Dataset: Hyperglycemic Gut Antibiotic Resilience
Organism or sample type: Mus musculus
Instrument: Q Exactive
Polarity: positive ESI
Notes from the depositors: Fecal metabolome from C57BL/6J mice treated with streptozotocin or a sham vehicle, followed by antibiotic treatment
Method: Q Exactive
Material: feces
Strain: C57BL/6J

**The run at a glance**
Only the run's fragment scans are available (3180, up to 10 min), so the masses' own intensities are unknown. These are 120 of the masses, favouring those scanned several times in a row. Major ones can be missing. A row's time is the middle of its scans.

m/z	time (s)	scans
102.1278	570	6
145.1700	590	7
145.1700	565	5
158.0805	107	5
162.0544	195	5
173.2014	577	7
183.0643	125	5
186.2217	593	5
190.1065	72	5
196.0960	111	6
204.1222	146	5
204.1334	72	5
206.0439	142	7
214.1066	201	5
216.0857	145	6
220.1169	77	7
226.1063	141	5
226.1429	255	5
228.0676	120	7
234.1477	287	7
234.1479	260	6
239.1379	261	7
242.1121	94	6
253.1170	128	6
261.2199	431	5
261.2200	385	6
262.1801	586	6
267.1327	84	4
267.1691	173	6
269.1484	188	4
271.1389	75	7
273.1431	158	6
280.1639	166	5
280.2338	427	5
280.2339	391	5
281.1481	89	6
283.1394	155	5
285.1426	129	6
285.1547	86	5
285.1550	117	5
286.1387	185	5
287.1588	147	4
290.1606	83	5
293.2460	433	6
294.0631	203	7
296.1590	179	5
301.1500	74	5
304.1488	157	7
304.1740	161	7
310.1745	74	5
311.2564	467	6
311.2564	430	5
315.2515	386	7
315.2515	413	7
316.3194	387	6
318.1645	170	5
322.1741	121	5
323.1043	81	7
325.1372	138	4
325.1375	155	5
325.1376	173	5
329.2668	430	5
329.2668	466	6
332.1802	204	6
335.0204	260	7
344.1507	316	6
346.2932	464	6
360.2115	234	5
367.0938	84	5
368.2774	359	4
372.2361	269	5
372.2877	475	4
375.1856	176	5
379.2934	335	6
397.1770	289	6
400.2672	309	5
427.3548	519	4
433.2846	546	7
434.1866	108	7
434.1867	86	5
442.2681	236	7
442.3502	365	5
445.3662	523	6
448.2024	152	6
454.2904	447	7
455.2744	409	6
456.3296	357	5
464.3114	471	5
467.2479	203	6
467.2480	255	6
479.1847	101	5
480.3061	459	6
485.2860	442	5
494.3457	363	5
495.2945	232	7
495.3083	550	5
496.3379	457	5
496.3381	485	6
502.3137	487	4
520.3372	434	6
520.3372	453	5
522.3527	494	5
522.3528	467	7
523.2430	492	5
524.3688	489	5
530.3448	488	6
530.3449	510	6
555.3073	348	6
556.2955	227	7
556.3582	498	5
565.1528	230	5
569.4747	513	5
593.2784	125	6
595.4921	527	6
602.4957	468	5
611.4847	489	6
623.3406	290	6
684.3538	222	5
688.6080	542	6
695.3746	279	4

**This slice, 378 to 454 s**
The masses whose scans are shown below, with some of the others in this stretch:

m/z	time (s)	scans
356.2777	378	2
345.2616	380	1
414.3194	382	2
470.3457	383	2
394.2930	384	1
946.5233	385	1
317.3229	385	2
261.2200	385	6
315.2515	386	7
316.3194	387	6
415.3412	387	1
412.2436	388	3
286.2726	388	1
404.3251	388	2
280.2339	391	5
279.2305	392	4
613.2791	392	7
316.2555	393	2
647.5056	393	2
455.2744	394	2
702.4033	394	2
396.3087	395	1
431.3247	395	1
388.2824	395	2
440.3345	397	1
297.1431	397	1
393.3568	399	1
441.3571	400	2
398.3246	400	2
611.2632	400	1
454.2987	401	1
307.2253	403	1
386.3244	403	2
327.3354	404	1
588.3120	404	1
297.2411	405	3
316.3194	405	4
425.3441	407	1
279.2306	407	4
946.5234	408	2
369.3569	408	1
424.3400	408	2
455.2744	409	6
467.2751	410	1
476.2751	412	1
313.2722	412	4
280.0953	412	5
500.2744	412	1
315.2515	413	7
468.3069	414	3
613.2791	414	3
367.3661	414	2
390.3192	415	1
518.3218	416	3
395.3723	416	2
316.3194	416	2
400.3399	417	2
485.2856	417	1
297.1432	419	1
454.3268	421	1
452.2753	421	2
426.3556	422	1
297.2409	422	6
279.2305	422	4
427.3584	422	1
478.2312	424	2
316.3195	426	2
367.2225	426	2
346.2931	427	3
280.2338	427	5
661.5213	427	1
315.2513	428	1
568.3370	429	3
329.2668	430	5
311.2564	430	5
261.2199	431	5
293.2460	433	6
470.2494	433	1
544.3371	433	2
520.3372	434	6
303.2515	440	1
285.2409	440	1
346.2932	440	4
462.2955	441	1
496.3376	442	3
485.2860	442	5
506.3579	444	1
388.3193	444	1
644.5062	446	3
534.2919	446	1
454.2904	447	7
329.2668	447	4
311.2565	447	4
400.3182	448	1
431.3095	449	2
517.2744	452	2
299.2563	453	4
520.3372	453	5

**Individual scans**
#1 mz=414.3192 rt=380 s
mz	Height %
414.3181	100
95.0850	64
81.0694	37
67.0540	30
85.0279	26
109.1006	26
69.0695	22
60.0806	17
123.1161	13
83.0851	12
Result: Assigned ions: 95.0850 C7H11+, 85.0279 C4H5O2+, 81.0694 C6H9+, 67.0540 C5H7+. acylcarnitine; CAR 16:1;O; C23H43NO5; [M+H]+. The places of the oxygens and of any double bond are not determined.

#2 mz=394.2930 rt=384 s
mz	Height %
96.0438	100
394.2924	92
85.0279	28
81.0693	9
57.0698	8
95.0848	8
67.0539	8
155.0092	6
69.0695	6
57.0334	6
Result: Best ion formula, uncertain: C23H40NO4+.

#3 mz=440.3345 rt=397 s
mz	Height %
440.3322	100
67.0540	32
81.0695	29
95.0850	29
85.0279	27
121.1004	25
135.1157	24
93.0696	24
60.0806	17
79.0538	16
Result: Lipid: CAR 18:2;O (C25H45NO5, [M+H]+).

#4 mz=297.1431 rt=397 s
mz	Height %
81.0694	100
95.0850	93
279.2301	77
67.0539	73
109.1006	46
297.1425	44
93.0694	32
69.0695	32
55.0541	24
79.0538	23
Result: Ion C14H21N2O5+, likely [M+H]+ of C14H20N2O5; structure open. Likely class: Carboxylic acids and derivatives. This scan alone may not settle the call.
Structure candidates for C14H20N2O5 [M+H]+, most likely first: CC(=O)NC(CCCCn1ccc(=O)c(O)c1C)C(=O)O (in silico) (8%); CC(=O)NC(CCCCn1cc(O)c(=O)cc1C)C(=O)O (in silico) (5%); not listed (87%)

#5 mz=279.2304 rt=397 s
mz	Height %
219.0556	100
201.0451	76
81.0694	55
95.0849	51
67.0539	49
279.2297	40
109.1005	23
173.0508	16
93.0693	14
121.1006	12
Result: Fragment formulas: 95.0849 C7H11+, 81.0694 C6H9+, 67.0539 C5H7+. Composition C18H31O2+; not identified further.

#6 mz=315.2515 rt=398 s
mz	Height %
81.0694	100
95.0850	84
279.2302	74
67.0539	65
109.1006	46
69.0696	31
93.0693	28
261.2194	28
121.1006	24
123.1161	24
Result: Tentatively the lipid FA 18:1;O2 (C18H34O4, [M+H]+).

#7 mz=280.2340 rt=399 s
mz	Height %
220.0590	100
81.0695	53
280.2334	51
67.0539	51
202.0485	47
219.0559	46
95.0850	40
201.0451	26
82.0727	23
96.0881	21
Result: Best ion formula, uncertain: C18H31O2+. The selected precursor is its M+1 isotope peak.

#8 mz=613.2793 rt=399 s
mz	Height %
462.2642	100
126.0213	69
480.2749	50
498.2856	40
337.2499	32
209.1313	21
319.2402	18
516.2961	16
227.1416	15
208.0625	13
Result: Composition C26H49N2O10S2+; not identified further. Likely class: Steroids and steroid derivatives.

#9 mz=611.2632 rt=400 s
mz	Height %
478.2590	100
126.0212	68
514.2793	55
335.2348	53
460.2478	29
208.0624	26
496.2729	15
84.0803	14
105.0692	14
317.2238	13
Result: Fragment formulas: 514.2793 C26H44NO7S+, 496.2729 C23H46NO6S2+, 208.0624 C7H14NO4S+, 126.0212 C2H8NO3S+. Ion C26H47N2O10S2+, likely [M+NH4]+ of C26H43NO10S2; structure open.
Structure candidates for C26H43NO10S2 [M+NH4]+, most likely first: CC(CCC(=O)NCCS(=O)(=O)O)C1CCC2C3C(=O)CC4CC(OS(=O)(=O)O)CCC4(C)C3CC(O)C12C (in silico) (6%); CC(CCC(=O)NCCS(=O)(=O)O)C1CCC2C3C(OS(=O)(=O)O)CC4CC(=O)CCC4(C)C3CC(O)C12C (in silico) (4%); not listed (90%)

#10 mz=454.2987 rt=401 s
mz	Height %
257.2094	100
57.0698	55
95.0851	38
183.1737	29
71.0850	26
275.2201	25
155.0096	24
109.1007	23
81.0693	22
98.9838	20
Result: Likely the lipid MGMG 12:0 (C21H40O9, [M+NH4]+).

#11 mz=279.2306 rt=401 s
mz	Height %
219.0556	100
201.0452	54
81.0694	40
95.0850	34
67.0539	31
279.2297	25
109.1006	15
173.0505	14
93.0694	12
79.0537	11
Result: Composition C18H31O2+; not identified further.

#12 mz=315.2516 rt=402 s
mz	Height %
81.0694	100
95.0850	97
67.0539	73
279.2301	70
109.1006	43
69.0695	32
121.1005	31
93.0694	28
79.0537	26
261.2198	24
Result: Assigned product ions: 279.2301 C18H31O2+, 109.1006 C8H13+, 95.0850 C7H11+, 81.0694 C6H9+, 69.0695 C5H9+, 67.0539 C5H7+. Tentatively the lipid FA 18:1;O2 (C18H34O4, [M+H]+).

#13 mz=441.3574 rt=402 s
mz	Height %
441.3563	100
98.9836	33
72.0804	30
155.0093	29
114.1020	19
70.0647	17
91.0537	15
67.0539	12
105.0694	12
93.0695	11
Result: Ion C27H45N4O+, likely [M+H]+ of C27H44N4O; structure open. This scan alone may not settle the call.

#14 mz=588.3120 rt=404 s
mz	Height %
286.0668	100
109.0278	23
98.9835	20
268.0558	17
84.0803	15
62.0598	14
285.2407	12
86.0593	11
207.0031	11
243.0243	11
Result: Best ion formula, uncertain: C25H51NO12P+.

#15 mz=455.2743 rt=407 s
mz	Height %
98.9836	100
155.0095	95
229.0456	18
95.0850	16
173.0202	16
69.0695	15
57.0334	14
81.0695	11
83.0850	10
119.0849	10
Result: Assigned ions: 229.0456 C6H14O7P+, 155.0095 C3H8O5P+, 98.9836 H4O4P+. Tentatively the lipid LPG O-15:1 (C21H43O8P, [M+H]+).

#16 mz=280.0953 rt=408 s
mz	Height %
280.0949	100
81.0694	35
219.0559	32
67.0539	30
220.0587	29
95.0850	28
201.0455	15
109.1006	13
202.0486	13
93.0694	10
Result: Losses from the precursor: C6H6 to 202.0486. Small ions: 109.1006 C8H13+, 95.0850 C7H11+, 93.0694 C7H9+, 81.0694 C6H9+, 67.0539 C5H7+.

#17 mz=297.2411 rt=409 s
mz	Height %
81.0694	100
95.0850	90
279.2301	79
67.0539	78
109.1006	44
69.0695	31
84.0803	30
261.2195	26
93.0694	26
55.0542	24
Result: Losses from the precursor: H2O to 279.2301, 2 H2O to 261.2195. Small ions: 109.1006 C8H13+, 95.0850 C7H11+, 81.0694 C6H9+, 69.0695 C5H9+, 67.0539 C5H7+.

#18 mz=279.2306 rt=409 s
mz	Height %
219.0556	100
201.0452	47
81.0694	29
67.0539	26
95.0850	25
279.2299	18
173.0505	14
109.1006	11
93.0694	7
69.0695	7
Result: Composition C18H31O2+; not identified further.

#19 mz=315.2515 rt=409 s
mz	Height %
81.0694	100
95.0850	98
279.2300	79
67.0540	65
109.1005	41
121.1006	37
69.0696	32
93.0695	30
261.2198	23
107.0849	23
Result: Fragment formulas: 279.2300 C18H31O2+, 95.0850 C7H11+, 81.0694 C6H9+. Tentatively the lipid FA 18:1;O2 (C18H34O4, [M+H]+).

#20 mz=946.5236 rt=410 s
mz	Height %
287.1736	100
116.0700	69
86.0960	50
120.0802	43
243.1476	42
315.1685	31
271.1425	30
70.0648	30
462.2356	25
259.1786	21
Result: Small ions: 120.0802 C8H10N+, 116.0700 C5H10NO2+, 86.0960 C5H12N+, 70.0648 C4H8N+. Commonly read as 120.0802 (phenylalanine immonium), 86.0960 (leucine or isoleucine immonium), 70.0648 (proline immonium), though other structures fit.

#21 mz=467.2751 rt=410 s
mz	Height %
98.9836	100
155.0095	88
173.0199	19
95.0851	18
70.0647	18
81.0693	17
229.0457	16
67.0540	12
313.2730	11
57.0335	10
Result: Small ions: 95.0851 C7H11+, 81.0693 C6H9+, 70.0647 C4H8N+, 67.0540 C5H7+, 57.0335 C3H5O+. Commonly read as 70.0647 (proline immonium), though other structures fit.

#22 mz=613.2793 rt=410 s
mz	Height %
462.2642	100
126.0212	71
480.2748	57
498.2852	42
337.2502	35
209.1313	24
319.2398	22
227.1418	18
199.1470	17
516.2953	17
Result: Composition C26H49N2O10S2+; not identified further. Likely class: Steroids and steroid derivatives.

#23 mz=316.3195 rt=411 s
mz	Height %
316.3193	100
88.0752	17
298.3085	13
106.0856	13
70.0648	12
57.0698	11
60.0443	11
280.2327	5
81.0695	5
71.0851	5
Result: Composition C19H42NO2+; not identified further. This scan alone may not settle the call.
Structure candidates for C19H41NO2 [M+H]+, most likely first: 2-[2-hydroxyethyl(pentadecyl)amino]ethanol, CCCCCCCCCCCCCCCN(CCO)CCO (41%); not listed (59%)

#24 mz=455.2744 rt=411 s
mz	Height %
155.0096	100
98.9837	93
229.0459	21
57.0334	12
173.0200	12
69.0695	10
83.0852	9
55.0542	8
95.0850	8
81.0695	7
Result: Tentatively the lipid LPG O-15:1 (C21H43O8P, [M+H]+).

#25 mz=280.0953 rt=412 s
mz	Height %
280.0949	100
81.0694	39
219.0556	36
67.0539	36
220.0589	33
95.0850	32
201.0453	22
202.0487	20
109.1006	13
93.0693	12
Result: Losses from the precursor: C6H6 to 202.0487. Small ions: 109.1006 C8H13+, 95.0850 C7H11+, 93.0693 C7H9+, 81.0694 C6H9+, 67.0539 C5H7+.

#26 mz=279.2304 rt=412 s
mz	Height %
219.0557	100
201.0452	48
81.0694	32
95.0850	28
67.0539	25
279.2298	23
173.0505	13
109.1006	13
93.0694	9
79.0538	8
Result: Composition C18H31O2+; not identified further.

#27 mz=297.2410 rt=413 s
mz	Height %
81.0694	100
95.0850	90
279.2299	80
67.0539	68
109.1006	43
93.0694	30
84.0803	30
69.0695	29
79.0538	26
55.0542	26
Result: Losses from the precursor: H2O to 279.2299. Small ions: 109.1006 C8H13+, 95.0850 C7H11+, 93.0694 C7H9+, 81.0694 C6H9+, 67.0539 C5H7+.

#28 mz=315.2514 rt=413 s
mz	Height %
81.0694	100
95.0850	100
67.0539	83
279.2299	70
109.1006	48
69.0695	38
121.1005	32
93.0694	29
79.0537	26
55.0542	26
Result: Peaks explained: 95.0850 C7H11+, 81.0694 C6H9+. Tentatively the lipid FA 18:1;O2 (C18H34O4, [M+H]+).

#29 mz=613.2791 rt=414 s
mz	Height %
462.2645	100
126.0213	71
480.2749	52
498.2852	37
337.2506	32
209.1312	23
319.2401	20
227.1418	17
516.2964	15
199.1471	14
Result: Composition C26H49N2O10S2+; not identified further. Likely class: Steroids and steroid derivatives.

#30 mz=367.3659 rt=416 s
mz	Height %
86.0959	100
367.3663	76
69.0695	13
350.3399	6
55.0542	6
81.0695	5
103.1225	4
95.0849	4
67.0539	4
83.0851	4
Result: Likely the lipid FA 18:1 amide of cadaverine (C23H46N2O, [M+H]+).

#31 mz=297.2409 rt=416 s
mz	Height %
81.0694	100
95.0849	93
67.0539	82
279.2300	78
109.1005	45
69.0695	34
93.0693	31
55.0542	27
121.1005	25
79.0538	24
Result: Losses from the precursor: H2O to 279.2300. Small ions: 109.1005 C8H13+, 95.0849 C7H11+, 81.0694 C6H9+, 69.0695 C5H9+, 67.0539 C5H7+.

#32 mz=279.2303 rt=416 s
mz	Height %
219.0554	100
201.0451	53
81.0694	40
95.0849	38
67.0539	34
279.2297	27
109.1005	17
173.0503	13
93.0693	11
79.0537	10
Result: Fragment formulas: 95.0849 C7H11+, 81.0694 C6H9+. Composition C18H31O2+; not identified further.

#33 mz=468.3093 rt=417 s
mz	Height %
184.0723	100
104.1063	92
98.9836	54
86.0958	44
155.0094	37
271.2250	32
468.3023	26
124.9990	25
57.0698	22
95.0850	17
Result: Ranked ion formulas (unconfirmed): C24H47NNaO4S+ 0.14. Small ions: 104.1063 C5H14NO+, 95.0850 C7H11+, 86.0958 C5H12N+, 57.0698 C4H9+. Commonly read as 104.1063 (choline), though other structures fit.

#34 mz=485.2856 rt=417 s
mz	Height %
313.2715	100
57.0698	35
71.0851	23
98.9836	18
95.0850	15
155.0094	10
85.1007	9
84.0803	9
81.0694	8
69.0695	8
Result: Tentatively the lipid LPG 16:0 (C22H45O9P, [M+H]+).

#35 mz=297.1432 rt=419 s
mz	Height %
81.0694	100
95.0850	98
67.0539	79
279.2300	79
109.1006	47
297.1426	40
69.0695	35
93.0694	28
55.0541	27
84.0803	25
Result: Ion C14H21N2O5+, likely [M+H]+ of C14H20N2O5; structure open. Likely class: Carboxylic acids and derivatives. This scan alone may not settle the call.
Structure candidates for C14H20N2O5 [M+H]+, most likely first: CC(=O)NC(CCCCn1ccc(=O)c(O)c1C)C(=O)O (in silico) (8%); CC(=O)NC(CCCCn1cc(O)c(=O)cc1C)C(=O)O (in silico) (5%); not listed (87%)

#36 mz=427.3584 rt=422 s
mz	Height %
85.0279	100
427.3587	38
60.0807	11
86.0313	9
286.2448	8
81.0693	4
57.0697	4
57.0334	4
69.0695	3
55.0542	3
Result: Best ion formula, uncertain: C25H48NO4+. The selected precursor is its M+1 isotope peak.

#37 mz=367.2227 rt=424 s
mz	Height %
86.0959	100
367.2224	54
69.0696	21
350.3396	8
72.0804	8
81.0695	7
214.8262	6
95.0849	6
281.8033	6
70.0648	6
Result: Small ions: 95.0849 C7H11+, 86.0959 C5H12N+, 81.0695 C6H9+, 72.0804 C4H10N+, 69.0696 C5H9+. Commonly read as 86.0959 (leucine or isoleucine immonium), though other structures fit.

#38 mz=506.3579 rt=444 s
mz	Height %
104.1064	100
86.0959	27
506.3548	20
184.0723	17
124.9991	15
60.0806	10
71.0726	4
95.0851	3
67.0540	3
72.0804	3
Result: Likely the lipid LPC O-18:2 (C26H52NO6P, [M+H]+).

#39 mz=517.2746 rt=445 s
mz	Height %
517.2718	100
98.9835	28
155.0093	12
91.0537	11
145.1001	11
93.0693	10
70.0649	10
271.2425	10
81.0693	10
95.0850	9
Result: Small ions: 145.1001 C11H13+, 93.0693 C7H9+, 91.0537 C7H7+, 81.0693 C6H9+, 70.0649 C4H8N+. Commonly read as 91.0537 (benzyl or tropylium), 70.0649 (proline immonium), though other structures fit.

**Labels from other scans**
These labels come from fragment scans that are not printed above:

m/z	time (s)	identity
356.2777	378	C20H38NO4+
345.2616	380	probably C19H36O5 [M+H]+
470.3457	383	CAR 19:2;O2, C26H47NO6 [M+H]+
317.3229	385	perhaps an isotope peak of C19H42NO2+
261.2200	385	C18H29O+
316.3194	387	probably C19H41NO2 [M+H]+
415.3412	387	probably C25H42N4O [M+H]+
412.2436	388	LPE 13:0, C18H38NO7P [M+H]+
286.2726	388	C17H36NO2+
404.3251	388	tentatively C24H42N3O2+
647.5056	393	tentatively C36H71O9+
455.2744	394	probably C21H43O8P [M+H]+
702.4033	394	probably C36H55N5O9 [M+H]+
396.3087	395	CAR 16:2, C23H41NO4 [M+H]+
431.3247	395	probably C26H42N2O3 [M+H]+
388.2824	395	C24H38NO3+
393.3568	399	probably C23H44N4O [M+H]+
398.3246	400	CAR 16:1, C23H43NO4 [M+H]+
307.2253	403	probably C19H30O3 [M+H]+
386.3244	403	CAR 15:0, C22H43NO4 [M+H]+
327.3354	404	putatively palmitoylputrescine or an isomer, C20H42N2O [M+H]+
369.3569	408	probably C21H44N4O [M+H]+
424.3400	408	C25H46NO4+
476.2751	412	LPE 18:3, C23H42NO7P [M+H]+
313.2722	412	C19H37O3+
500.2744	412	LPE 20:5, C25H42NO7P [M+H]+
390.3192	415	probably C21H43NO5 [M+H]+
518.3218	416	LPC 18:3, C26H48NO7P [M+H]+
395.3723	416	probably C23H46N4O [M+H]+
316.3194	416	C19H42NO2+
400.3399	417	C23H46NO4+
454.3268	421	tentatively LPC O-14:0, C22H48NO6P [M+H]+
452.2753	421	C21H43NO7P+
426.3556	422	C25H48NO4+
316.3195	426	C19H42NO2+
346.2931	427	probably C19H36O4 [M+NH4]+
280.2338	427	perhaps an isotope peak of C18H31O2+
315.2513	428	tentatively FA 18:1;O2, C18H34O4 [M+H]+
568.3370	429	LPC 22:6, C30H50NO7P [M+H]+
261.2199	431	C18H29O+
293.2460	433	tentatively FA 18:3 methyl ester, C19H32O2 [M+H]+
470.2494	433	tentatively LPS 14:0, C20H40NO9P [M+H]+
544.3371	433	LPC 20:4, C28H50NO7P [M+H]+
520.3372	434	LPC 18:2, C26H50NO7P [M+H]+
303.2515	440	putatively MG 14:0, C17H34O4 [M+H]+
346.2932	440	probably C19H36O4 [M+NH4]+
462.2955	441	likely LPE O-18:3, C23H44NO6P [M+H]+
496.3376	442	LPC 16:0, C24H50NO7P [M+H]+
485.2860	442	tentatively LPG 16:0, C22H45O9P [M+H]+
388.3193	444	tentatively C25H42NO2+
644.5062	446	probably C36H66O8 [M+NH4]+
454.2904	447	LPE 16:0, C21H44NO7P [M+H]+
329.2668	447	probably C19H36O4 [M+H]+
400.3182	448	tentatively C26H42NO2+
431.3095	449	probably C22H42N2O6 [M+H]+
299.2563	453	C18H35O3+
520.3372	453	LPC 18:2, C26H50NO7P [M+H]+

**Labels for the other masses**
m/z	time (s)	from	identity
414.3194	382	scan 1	CAR 16:1;O, C23H43NO5 [M+H]+
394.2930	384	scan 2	tentatively C23H40NO4+
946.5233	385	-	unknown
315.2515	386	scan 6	tentatively FA 18:1;O2, C18H34O4 [M+H]+
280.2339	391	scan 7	perhaps an isotope peak of C18H31O2+
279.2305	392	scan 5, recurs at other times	C18H31O2+ (perhaps background, or a peak's tail)
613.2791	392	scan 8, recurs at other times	C26H49N2O10S2+ (perhaps background, or a peak's tail)
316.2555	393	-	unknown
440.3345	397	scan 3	CAR 18:2;O, C25H45NO5 [M+H]+
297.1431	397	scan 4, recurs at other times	probably C14H20N2O5 [M+H]+ (perhaps background, or a peak's tail)
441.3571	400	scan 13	probably C27H44N4O [M+H]+
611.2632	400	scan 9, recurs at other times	probably C26H43NO10S2 [M+NH4]+ (perhaps background, or a peak's tail)
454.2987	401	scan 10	likely MGMG 12:0, C21H40O9 [M+NH4]+
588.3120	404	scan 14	tentatively C25H51NO12P+
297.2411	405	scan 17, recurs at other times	unknown (perhaps background, or a peak's tail)
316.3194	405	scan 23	probably C19H42NO2+
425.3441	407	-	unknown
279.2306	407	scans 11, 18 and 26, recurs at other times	probably C18H31O2+ (perhaps background, or a peak's tail)
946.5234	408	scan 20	unknown
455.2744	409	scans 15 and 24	tentatively LPG O-15:1, C21H43O8P [M+H]+
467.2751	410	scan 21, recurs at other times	unknown (perhaps background, or a peak's tail)
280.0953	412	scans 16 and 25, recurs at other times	unknown (perhaps background, or a peak's tail)
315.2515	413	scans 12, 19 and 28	tentatively FA 18:1;O2, C18H34O4 [M+H]+
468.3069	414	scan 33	unknown
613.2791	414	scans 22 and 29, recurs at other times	C26H49N2O10S2+ (perhaps background, or a peak's tail)
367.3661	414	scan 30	likely FA 18:1 amide of cadaverine, C23H46N2O [M+H]+
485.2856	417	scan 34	tentatively LPG 16:0, C22H45O9P [M+H]+
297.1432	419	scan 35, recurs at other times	probably C14H20N2O5 [M+H]+ (perhaps background, or a peak's tail)
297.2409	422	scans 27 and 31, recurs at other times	unknown (perhaps background, or a peak's tail)
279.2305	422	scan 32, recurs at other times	probably C18H31O2+ (perhaps background, or a peak's tail)
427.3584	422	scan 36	perhaps an isotope peak of C25H48NO4+
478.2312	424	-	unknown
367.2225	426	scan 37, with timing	probably [M+K]+ of the molecule that gives 346.2931 (C19H36O4)
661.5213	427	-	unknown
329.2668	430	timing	probably [M+H]+ of the molecule that gives 346.2931 (C19H36O4)
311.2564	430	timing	probably [M+H-H2O]+ of the molecule that gives 346.2931 (C19H36O4)
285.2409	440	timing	probably [M+H-H2O]+ of the molecule that gives 303.2515 (putatively MG 14:0)
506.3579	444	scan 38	likely LPC O-18:2, C26H52NO6P [M+H]+
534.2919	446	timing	probably [M+K]+ of the molecule that gives 496.3376 (LPC 16:0)
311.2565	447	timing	probably [M+H-H2O]+ of the molecule that gives 329.2668 (C19H36O4)
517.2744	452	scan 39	unknown

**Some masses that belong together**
- At 427 s, 4 masses probably come from one molecule, C19H36O4: 346.2931 [M+NH4]+, 329.2668 [M+H]+, 367.2225 [M+K]+ and 311.2564 [M+H-H2O]+.
- At 440 s, 2 masses probably come from one molecule, putatively MG 14:0 (C17H34O4): 303.2515 [M+H]+ and 285.2409 [M+H-H2O]+.
- At 442 s, 2 masses probably come from one molecule, LPC 16:0 (C24H50NO7P): 496.3376 [M+H]+ and 534.2919 [M+K]+.
- At 447 s, 2 masses probably come from one molecule, C19H36O4: 329.2668 [M+H]+ and 311.2565 [M+H-H2O]+.